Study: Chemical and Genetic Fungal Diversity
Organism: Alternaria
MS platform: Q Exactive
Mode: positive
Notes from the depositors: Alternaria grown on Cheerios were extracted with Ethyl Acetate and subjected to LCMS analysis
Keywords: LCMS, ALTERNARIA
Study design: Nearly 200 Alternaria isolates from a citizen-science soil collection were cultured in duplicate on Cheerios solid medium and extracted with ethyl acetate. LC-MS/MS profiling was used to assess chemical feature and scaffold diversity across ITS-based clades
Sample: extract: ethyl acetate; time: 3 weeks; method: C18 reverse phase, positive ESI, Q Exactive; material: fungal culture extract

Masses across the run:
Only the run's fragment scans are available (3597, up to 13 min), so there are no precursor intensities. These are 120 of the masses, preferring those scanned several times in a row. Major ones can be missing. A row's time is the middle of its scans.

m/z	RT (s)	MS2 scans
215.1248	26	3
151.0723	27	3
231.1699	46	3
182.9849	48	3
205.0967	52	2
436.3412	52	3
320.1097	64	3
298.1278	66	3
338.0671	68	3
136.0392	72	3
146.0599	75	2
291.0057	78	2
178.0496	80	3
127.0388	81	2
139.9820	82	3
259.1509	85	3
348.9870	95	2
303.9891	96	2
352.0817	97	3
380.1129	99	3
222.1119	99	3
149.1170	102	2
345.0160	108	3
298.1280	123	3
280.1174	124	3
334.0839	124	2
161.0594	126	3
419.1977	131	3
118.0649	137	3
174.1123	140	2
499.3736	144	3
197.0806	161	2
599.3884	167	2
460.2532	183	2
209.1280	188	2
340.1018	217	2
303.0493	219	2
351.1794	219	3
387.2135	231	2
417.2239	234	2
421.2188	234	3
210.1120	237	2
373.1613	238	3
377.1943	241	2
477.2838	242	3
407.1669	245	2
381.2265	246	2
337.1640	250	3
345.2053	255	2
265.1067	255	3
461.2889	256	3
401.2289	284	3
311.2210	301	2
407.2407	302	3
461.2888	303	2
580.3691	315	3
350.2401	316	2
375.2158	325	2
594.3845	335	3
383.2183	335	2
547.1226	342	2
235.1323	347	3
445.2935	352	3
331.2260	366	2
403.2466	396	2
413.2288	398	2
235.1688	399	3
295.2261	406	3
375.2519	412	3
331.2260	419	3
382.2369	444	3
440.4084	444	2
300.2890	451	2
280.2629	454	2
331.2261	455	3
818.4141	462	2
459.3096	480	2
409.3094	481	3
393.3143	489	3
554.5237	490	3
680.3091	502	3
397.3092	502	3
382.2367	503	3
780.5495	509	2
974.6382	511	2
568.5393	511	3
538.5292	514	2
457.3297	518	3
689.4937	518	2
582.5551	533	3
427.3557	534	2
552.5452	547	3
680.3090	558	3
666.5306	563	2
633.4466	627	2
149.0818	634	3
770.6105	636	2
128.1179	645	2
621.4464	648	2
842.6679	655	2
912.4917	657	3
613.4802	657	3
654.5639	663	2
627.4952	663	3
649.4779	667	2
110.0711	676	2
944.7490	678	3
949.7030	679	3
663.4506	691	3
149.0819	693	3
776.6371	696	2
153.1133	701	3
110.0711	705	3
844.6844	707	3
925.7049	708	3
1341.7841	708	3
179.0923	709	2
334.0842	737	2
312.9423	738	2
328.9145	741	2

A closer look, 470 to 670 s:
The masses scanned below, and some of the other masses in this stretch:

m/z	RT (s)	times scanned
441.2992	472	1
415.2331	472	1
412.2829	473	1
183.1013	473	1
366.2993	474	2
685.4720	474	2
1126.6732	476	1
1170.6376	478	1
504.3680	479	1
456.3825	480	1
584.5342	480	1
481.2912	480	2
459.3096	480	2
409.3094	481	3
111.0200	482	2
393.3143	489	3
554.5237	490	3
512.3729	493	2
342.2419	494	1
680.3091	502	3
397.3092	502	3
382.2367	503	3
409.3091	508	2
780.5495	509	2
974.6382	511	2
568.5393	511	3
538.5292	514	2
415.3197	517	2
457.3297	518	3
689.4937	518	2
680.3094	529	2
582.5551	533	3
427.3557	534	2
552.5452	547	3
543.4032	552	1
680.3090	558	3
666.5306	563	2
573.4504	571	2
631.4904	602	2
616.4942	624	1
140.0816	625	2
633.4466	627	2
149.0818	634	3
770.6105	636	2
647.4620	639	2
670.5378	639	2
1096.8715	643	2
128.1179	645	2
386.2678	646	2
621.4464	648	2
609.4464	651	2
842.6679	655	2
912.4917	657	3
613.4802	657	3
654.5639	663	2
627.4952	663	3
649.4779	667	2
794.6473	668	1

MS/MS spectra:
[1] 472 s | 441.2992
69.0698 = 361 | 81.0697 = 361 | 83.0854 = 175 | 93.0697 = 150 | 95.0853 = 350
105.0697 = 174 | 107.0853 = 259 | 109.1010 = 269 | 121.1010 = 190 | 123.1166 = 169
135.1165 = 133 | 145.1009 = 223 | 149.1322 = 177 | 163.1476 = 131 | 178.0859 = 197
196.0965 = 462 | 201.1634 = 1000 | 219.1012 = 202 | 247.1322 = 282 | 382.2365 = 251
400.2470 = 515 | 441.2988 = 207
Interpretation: Ion formula C28H41O4+; adduct and structure open. This scan alone may not settle the call. (p = 0.96).
Peaks: 69.0698 = C5H9+; 81.0697 = C6H9+; 83.0854 = C6H11+; 93.0697 = C7H9+; 95.0853 = C7H11+; 105.0697 = C8H9+; 107.0853 = C8H11+; 109.1010 = C8H13+; 123.1166 = C9H15+; 135.1165 = C10H15+; 145.1009 = C11H13+; 149.1322 = C11H17+; 163.1476 = C12H19+; 201.1634 = C15H21+; 219.1012 = C13H15O3+; 247.1322 = C15H19O3+; 441.2988 = precursor

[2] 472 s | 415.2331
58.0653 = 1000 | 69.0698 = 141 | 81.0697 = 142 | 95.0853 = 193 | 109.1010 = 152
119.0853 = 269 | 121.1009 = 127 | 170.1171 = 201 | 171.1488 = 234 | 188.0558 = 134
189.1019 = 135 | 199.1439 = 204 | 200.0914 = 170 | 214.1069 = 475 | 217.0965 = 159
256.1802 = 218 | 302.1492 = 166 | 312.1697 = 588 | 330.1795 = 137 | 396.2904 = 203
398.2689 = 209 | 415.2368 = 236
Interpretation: [M+H]+ of C22H30N4O4; probably Tentoxin, CC(C)CC1NC(=O)C(C)N(C)C(=O)CNC(=O)C(=Cc2ccccc2)N(C)C1=O or a near isomer. (p = 0.87). Class: Carboxylic acids and derivatives.
Ranked candidates for C22H30N4O4 [M+H]+: Tentoxin, CC(C)CC1NC(=O)C(C)N(C)C(=O)CNC(=O)C(=Cc2ccccc2)N(C)C1=O, p=0.49; CC(C)CC1NC(=O)C(=Cc2ccccc2)N(C)C(=O)CNC(=O)C(C)N(C)C1=O, p=0.04; CC(C)CC1NC(=O)CNC(=O)C(=Cc2ccccc2)N(C)C(=O)C(C)N(C)C1=O, p=0.03; something else, p=0.44
Peaks: 58.0653 = C3H8N+; 69.0698 = C5H9+; 81.0697 = C6H9+; 95.0853 = C7H11+; 109.1010 = C8H13+; 119.0853 = C9H11+; 170.1171 = C9H16NO2+; 171.1488 = C9H19N2O+; 189.1019 = C11H13N2O+; 199.1439 = C10H19N2O2+; 200.0914 = C9H14NO4+; 214.1069 = C10H16NO4+; 217.0965 = C12H13N2O2+; 256.1802 = C16H22N3+; 302.1492 = C16H20N3O3+; 312.1697 = C18H22N3O2+; 330.1795 = C18H24N3O3+ (C4H7NO lost); 415.2368 = precursor

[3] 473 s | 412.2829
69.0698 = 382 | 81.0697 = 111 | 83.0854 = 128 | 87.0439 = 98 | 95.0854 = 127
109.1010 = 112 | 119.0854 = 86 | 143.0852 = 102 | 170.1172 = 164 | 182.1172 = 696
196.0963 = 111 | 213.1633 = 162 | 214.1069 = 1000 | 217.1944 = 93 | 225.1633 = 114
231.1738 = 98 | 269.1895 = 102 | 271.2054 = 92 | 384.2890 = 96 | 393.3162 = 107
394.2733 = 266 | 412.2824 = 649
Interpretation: Ion formula C26H38NO3+; adduct and structure open. (p = 0.99). Class: Prenol lipids.
Peaks: 69.0698 = C5H9+; 81.0697 = C6H9+; 83.0854 = C6H11+; 87.0439 = C4H7O2+; 95.0854 = C7H11+; 109.1010 = C8H13+; 119.0854 = C9H11+; 143.0852 = C11H11+; 170.1172 = C9H16NO2+; 182.1172 = C10H16NO2+; 196.0963 = C10H14NO3+; 213.1633 = C16H21+; 217.1944 = C16H25+; 225.1633 = C17H21+; 231.1738 = C16H23O+; 269.1895 = C19H25O+; 271.2054 = C19H27O+; 384.2890 = C25H38NO2+ (CO lost); 394.2733 = C26H36NO2+ (H2O lost); 412.2824 = precursor

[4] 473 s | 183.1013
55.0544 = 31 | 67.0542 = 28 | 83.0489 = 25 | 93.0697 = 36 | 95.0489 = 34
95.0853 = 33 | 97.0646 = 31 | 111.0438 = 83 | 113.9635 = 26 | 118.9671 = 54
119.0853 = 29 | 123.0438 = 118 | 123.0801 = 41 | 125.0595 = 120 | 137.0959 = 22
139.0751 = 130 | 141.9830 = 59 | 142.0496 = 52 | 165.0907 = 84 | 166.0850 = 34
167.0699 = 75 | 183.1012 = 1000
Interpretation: Ion C10H15O3+, likely [M+H]+ of C10H14O3; structure open. (p = 0.82).
Peaks: 55.0544 = C4H7+; 67.0542 = C5H7+; 83.0489 = C5H7O+; 93.0697 = C7H9+ (C3H6O3 lost); 95.0489 = C6H7O+ (C4H8O2 lost); 95.0853 = C7H11+ (C3H4O3 lost); 97.0646 = C6H9O+ (C4H6O2 lost); 111.0438 = C6H7O2+ (C4H8O lost); 119.0853 = C9H11+ (CH2O2 + H2O lost); 123.0438 = C7H7O2+ (C3H8O lost); 123.0801 = C8H11O+ (C2H4O2 lost); 125.0595 = C7H9O2+ (C3H6O lost); 137.0959 = C9H13O+ (CH2O2 lost); 139.0751 = C8H11O2+ (C2H4O lost); 165.0907 = C10H13O2+ (H2O lost); 167.0699 = C9H11O3+ (CH4 lost); 183.1012 = precursor

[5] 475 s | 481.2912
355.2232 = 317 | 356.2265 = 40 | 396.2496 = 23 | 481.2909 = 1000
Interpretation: Ion C28H42NaO5+, likely [M+Na]+ of C28H42O5; structure open. (p = 0.84). Class: Prenol lipids.
Peaks: 355.2232 = C21H32NaO3+; 481.2909 = precursor

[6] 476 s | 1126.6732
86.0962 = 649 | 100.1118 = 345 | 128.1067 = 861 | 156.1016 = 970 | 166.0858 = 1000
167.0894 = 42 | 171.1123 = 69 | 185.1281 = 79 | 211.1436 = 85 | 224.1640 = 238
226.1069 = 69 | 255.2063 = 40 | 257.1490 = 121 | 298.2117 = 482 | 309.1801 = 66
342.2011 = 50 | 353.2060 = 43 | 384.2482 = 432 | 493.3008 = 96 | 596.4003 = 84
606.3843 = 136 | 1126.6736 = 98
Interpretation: Tentatively SDZ 90-215, CCC(C)C1C(=O)N(C)C(C(C)CC)C(=O)NCC(=O)N(C)C(C(C)C)C(=O)NC(Cc2ccc(OC)cc2)C(=O)OC(C)C(=O)N2CCCCC2C(=O)N(C)C(C(C)C)C(=O)NC(C(C)C)C(=O)N(C)C(CC(=O)O)C(=O)N1C or a related isomer (C57H91N9O14, [M+H]+). (p = 0.52).
Ranked candidates for C57H91N9O14 [M+H]+: SDZ 90-215, CCC(C)C1C(=O)N(C)C(C(C)CC)C(=O)NCC(=O)N(C)C(C(C)C)C(=O)NC(Cc2ccc(OC)cc2)C(=O)OC(C)C(=O)N2CCCCC2C(=O)N(C)C(C(C)C)C(=O)NC(C(C)C)C(=O)N(C)C(CC(=O)O)C(=O)N1C, p=0.39; something else, p=0.61
Peaks: 86.0962 = C5H12N+; 100.1118 = C6H14N+; 128.1067 = C7H14NO+; 156.1016 = C8H14NO2+; 166.0858 = C9H12NO2+; 171.1123 = C8H15N2O2+; 185.1281 = C9H17N2O2+; 211.1436 = C11H19N2O2+; 224.1640 = C13H22NO2+; 226.1069 = C11H16NO4+; 255.2063 = C14H27N2O2+; 257.1490 = C12H21N2O4+; 298.2117 = C15H28N3O3+; 309.1801 = C16H25N2O4+; 342.2011 = C16H28N3O5+; 353.2060 = C18H29N2O5+; 384.2482 = C19H34N3O5+; 1126.6736 = precursor

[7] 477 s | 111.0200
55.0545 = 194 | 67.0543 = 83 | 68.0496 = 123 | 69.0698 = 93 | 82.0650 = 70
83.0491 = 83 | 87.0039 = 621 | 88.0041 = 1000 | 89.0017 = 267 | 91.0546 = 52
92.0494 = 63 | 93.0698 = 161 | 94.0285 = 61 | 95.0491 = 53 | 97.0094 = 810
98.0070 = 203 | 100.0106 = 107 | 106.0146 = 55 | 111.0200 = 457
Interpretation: No formula scored well. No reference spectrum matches.

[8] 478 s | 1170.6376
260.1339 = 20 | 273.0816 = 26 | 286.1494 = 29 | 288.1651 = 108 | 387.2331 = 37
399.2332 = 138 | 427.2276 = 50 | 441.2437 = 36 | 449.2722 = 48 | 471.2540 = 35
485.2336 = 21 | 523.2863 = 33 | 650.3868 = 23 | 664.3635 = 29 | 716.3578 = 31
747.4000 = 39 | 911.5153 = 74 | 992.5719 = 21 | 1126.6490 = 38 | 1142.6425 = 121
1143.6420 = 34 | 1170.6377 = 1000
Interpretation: Appears at about the same time as scan 6, and the two masses fit one molecule, C57H91N9O14, as [M+H]+ there and [M+2Na-H]+ here. Without that clue: Precursor loses CO to 1142.6425, CO2 to 1126.6490. No formula scored well. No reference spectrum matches.

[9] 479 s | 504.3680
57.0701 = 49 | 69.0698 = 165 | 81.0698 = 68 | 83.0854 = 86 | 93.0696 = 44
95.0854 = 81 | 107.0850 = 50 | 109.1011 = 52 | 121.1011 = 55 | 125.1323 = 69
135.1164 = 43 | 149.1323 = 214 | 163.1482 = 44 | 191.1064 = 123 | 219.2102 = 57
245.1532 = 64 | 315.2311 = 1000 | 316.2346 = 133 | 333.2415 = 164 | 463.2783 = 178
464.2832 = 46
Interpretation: Ion C30H50NO5+, likely [M+NH4]+ of C30H46O5; structure open. (p = 0.89).
Peaks: 57.0701 = C4H9+; 69.0698 = C5H9+; 81.0698 = C6H9+; 83.0854 = C6H11+; 93.0696 = C7H9+; 95.0854 = C7H11+; 107.0850 = C8H11+; 109.1011 = C8H13+; 125.1323 = C9H17+; 135.1164 = C10H15+; 149.1323 = C11H17+; 163.1482 = C12H19+; 191.1064 = C12H15O2+; 219.2102 = C16H27+; 245.1532 = C16H21O2+; 315.2311 = C21H31O2+; 333.2415 = C21H33O3+

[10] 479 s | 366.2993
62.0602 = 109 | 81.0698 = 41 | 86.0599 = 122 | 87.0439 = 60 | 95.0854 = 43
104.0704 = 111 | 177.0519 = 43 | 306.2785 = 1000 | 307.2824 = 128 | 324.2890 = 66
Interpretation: Ion C22H40NO3+, likely [M+H]+ of C22H39NO3; structure open. (p = 0.84). Class: Fatty Acyls.
Ranked candidates for C22H39NO3 [M+H]+: CCCCCC=CCC=CCCCCCCCC(=O)NCCOC(C)=O (in silico), p=0.22; something else, p=0.78
Peaks: 62.0602 = C2H8NO+; 81.0698 = C6H9+; 86.0599 = C4H8NO+; 87.0439 = C4H7O2+; 95.0854 = C7H11+; 104.0704 = C4H10NO2+; 306.2785 = C20H36NO+ (C2H4O2 lost); 324.2890 = C20H38NO2+ (C2H2O lost)

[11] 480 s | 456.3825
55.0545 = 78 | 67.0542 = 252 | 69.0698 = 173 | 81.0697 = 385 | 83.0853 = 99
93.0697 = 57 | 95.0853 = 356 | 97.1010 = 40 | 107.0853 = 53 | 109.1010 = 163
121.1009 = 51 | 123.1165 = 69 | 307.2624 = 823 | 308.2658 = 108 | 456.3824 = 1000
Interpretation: Best ion formula, uncertain: C30H50NO2+. (p = 0.78).
Peaks: 55.0545 = C4H7+; 67.0542 = C5H7+; 69.0698 = C5H9+; 81.0697 = C6H9+; 83.0853 = C6H11+; 93.0697 = C7H9+; 95.0853 = C7H11+; 97.1010 = C7H13+; 107.0853 = C8H11+; 109.1010 = C8H13+; 123.1165 = C9H15+; 307.2624 = C20H35O2+; 456.3824 = precursor

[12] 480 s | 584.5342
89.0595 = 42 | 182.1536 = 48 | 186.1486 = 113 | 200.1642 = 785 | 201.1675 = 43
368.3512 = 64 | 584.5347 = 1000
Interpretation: Best ion formula, uncertain: C34H70N3O4+. Another ion of the same compound would help confirm this. (p = 0.55).
Peaks: 182.1536 = C11H20NO+; 186.1486 = C10H20NO2+; 200.1642 = C11H22NO2+; 368.3512 = C23H46NO2+; 584.5347 = precursor

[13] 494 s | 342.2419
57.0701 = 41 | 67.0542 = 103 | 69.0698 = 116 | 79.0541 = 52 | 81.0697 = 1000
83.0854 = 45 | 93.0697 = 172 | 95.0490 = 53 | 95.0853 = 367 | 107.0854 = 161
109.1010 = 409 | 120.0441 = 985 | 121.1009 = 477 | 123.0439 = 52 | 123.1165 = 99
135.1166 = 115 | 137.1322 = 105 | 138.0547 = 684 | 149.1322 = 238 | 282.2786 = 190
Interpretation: Ion formula C22H32NO2+; adduct and structure open. (p = 1.00). Class: Prenol lipids.
Peaks: 57.0701 = C4H9+; 67.0542 = C5H7+; 69.0698 = C5H9+; 79.0541 = C6H7+; 81.0697 = C6H9+; 83.0854 = C6H11+; 93.0697 = C7H9+; 95.0490 = C6H7O+; 95.0853 = C7H11+; 107.0854 = C8H11+; 109.1010 = C8H13+; 120.0441 = C7H6NO+; 123.0439 = C7H7O2+; 123.1165 = C9H15+; 135.1166 = C10H15+; 137.1322 = C10H17+; 138.0547 = C7H8NO2+; 149.1322 = C11H17+

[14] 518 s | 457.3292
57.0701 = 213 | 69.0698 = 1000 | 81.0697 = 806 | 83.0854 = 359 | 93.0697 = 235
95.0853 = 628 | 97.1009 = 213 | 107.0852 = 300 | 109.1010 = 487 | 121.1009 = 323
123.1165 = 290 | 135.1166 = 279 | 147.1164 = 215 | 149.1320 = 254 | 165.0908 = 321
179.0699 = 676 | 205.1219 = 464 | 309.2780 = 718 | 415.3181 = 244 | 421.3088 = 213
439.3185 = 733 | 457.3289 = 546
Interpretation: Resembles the [M+H]+ spectrum of Ergosterol peroxide (CC(C)C(C)C=CC(C)C1CCC2C1(C)CCC1C23C=CC2(CC(O)CCC12C)OO3, m/z 429.3363); the precursor differs by +CO. Ion C29H45O4+, neutral C29H44O4. Treat the relationship as a lead only.
Peaks: 57.0701 = C4H9+; 69.0698 = C5H9+; 81.0697 = C6H9+; 83.0854 = C6H11+; 93.0697 = C7H9+; 95.0853 = C7H11+; 97.1009 = C7H13+; 107.0852 = C8H11+; 109.1010 = C8H13+; 123.1165 = C9H15+; 135.1166 = C10H15+; 147.1164 = C11H15+; 149.1320 = C11H17+; 309.2780 = C20H37O2+; 421.3088 = C29H41O2+ (2 H2O lost); 439.3185 = C29H43O3+ (H2O lost); 457.3289 = precursor

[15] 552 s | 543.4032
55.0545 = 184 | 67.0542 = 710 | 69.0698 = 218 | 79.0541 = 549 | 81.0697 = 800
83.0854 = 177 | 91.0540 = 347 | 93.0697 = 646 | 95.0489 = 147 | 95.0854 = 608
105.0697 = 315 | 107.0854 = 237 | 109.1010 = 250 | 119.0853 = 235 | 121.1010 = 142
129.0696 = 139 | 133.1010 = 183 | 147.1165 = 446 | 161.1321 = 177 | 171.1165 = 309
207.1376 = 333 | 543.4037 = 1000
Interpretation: Ion formula C34H55O5+; adduct and structure open. (p = 0.93).
Peaks: 55.0545 = C4H7+; 67.0542 = C5H7+; 69.0698 = C5H9+; 79.0541 = C6H7+; 81.0697 = C6H9+; 83.0854 = C6H11+; 91.0540 = C7H7+; 93.0697 = C7H9+; 95.0489 = C6H7O+; 95.0854 = C7H11+; 105.0697 = C8H9+; 107.0854 = C8H11+; 109.1010 = C8H13+; 119.0853 = C9H11+; 129.0696 = C10H9+; 133.1010 = C10H13+; 147.1165 = C11H15+; 161.1321 = C12H17+; 171.1165 = C13H15+; 207.1376 = C13H19O2+; 543.4037 = precursor

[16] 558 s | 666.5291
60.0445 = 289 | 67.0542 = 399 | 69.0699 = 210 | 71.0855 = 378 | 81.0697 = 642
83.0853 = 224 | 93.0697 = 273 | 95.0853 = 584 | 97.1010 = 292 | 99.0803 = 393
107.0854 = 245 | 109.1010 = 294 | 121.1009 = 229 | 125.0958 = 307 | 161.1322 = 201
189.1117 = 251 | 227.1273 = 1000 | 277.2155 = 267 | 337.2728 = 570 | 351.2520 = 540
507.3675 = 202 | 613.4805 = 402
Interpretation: Best ion formula, uncertain: C39H72NO7+. Another ion of the same compound would help confirm this. (p = 0.57).
Peaks: 67.0542 = C5H7+; 69.0699 = C5H9+; 71.0855 = C5H11+; 81.0697 = C6H9+; 83.0853 = C6H11+; 93.0697 = C7H9+; 95.0853 = C7H11+; 97.1010 = C7H13+; 99.0803 = C6H11O+; 107.0854 = C8H11+; 109.1010 = C8H13+; 125.0958 = C8H13O+; 161.1322 = C12H17+; 189.1117 = C9H17O4+; 227.1273 = C12H19O4+; 277.2155 = C18H29O2+; 337.2728 = C21H37O3+; 351.2520 = C21H35O4+; 507.3675 = C30H51O6+; 613.4805 = C39H65O5+ (2 H2O + NH3 lost)

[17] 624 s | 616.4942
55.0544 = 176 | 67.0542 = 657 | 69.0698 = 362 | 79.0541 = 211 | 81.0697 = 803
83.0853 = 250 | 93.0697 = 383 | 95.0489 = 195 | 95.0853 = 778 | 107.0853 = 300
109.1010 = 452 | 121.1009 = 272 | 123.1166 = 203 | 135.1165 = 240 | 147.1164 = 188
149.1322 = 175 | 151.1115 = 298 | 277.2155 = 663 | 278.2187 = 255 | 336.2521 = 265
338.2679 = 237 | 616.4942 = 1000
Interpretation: Best ion formula, uncertain: C38H66NO5+. (p = 0.81).
Peaks: 55.0544 = C4H7+; 67.0542 = C5H7+; 69.0698 = C5H9+; 79.0541 = C6H7+; 81.0697 = C6H9+; 83.0853 = C6H11+; 93.0697 = C7H9+; 95.0489 = C6H7O+; 95.0853 = C7H11+; 107.0853 = C8H11+; 109.1010 = C8H13+; 123.1166 = C9H15+; 135.1165 = C10H15+; 147.1164 = C11H15+; 149.1322 = C11H17+; 151.1115 = C10H15O+; 277.2155 = C18H29O2+; 336.2521 = C20H34NO3+; 338.2679 = C20H36NO3+; 616.4942 = precursor

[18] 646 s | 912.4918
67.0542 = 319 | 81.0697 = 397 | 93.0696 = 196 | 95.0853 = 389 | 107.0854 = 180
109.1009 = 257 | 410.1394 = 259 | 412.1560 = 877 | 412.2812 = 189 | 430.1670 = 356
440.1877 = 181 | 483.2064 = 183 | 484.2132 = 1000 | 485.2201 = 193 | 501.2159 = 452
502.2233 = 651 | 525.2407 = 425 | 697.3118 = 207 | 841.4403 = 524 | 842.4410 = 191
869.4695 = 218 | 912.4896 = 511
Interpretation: Fragments with one fitting formula: 109.1009 C8H13+, 107.0854 C8H11+, 95.0853 C7H11+, 93.0696 C7H9+, 81.0697 C6H9+, 67.0542 C5H7+. No formula scored well. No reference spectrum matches.

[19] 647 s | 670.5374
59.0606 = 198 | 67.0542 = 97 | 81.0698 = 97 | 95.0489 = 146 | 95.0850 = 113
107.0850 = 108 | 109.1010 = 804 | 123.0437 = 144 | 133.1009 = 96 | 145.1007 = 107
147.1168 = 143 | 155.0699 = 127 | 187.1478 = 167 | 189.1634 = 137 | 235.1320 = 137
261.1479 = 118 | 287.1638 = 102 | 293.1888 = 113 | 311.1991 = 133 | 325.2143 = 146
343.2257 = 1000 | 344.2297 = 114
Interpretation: Fragments with one fitting formula: 155.0699 C8H11O3+, 147.1168 C11H15+, 145.1007 C11H13+, 133.1009 C10H13+, 123.0437 C7H7O2+, 109.1010 C8H13+, 107.0850 C8H11+, 95.0850 C7H11+, 95.0489 C6H7O+, 81.0698 C6H9+, 67.0542 C5H7+, 59.0606 C2H7N2+. No formula scored well. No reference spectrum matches.

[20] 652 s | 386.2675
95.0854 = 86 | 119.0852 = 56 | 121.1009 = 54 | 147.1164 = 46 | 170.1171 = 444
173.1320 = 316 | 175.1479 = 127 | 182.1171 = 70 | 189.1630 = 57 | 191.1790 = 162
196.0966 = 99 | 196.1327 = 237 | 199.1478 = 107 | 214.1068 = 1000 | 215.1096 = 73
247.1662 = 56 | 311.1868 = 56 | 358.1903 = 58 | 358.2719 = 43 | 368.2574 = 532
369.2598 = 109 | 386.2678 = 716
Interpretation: Ion C24H36NO3+, likely [M+H]+ of C24H35NO3; structure open. (p = 0.92).
Peaks: 95.0854 = C7H11+; 119.0852 = C9H11+; 147.1164 = C11H15+; 170.1171 = C9H16NO2+; 173.1320 = C13H17+; 175.1479 = C13H19+; 182.1171 = C10H16NO2+; 189.1630 = C14H21+; 191.1790 = C14H23+; 196.0966 = C10H14NO3+; 196.1327 = C11H18NO2+; 199.1478 = C15H19+; 368.2574 = C24H34NO2+ (H2O lost); 386.2678 = precursor

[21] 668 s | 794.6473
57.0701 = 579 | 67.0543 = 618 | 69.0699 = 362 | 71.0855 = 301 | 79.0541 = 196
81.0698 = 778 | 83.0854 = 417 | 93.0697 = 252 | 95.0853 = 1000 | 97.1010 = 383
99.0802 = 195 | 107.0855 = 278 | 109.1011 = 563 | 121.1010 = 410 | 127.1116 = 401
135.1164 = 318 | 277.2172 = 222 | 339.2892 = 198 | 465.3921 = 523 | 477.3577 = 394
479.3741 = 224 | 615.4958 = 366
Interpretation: Fragments with one fitting formula: 135.1164 C10H15+, 127.1116 C8H15O+, 109.1011 C8H13+, 107.0855 C8H11+, 99.0802 C6H11O+, 97.1010 C7H13+, 95.0853 C7H11+, 93.0697 C7H9+, 83.0854 C6H11+, 81.0698 C6H9+, 79.0541 C6H7+, 71.0855 C5H11+, 69.0699 C5H9+, 67.0543 C5H7+, 57.0701 C4H9+. No formula scored well. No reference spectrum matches.

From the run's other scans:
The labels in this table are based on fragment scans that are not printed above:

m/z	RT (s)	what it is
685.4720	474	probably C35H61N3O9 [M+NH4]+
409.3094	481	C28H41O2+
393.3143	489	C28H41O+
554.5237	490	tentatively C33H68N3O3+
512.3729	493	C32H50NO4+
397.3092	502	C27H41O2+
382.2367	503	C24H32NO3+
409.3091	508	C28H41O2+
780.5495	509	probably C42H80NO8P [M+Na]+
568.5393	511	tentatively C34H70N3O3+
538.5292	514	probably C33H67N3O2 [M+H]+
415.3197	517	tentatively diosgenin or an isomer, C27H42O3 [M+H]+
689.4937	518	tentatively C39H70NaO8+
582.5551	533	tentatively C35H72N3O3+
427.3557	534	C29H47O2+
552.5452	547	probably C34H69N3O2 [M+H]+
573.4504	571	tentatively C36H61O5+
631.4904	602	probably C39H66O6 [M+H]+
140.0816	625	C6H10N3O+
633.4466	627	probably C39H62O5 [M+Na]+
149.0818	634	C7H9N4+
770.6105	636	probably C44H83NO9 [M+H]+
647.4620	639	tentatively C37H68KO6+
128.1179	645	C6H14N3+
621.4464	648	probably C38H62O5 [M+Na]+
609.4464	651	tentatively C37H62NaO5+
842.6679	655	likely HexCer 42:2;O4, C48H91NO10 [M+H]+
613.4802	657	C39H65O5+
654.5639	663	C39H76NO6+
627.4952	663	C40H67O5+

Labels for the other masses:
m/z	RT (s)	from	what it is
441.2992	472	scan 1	probably C28H41O4+
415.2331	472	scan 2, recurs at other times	likely Tentoxin or an isomer, C22H30N4O4 [M+H]+ (perhaps background, or a peak's tail)
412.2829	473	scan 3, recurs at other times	C26H38NO3+ (perhaps background, or a peak's tail)
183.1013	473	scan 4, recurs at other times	probably C10H14O3 [M+H]+ (perhaps background, or a peak's tail)
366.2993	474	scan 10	probably C22H39NO3 [M+H]+
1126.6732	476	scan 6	tentatively SDZ 90-215 or an isomer, C57H91N9O14 [M+H]+
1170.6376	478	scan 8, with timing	probably [M+2Na-H]+ of the molecule that gives 1126.6732 (tentatively SDZ 90-215 or an isomer)
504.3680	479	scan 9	probably C30H46O5 [M+NH4]+
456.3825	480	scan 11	tentatively C30H50NO2+
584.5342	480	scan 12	tentatively C34H70N3O4+
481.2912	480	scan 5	probably C28H42O5 [M+Na]+
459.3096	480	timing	probably [M+H]+ of the molecule that gives 481.2912 (C28H42O5)
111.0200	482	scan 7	not assigned
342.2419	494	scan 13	C22H32NO2+
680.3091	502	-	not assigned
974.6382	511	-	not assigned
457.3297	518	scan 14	probably C29H44O4 [M+H]+
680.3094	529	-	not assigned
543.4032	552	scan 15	C34H55O5+
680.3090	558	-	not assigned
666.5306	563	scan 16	tentatively C39H72NO7+
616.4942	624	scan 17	tentatively C38H66NO5+
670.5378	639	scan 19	not assigned
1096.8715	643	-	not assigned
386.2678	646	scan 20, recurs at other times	probably C24H35NO3 [M+H]+ (perhaps background, or a peak's tail)
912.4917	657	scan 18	not assigned
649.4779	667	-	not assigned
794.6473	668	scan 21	not assigned

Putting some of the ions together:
- At 476 s, 2 masses probably come from one molecule, tentatively SDZ 90-215 or an isomer (C57H91N9O14): 1126.6732 [M+H]+ and 1170.6376 [M+2Na-H]+.
- At 480 s, 2 masses probably come from one molecule, C28H42O5: 481.2912 [M+Na]+ and 459.3096 [M+H]+.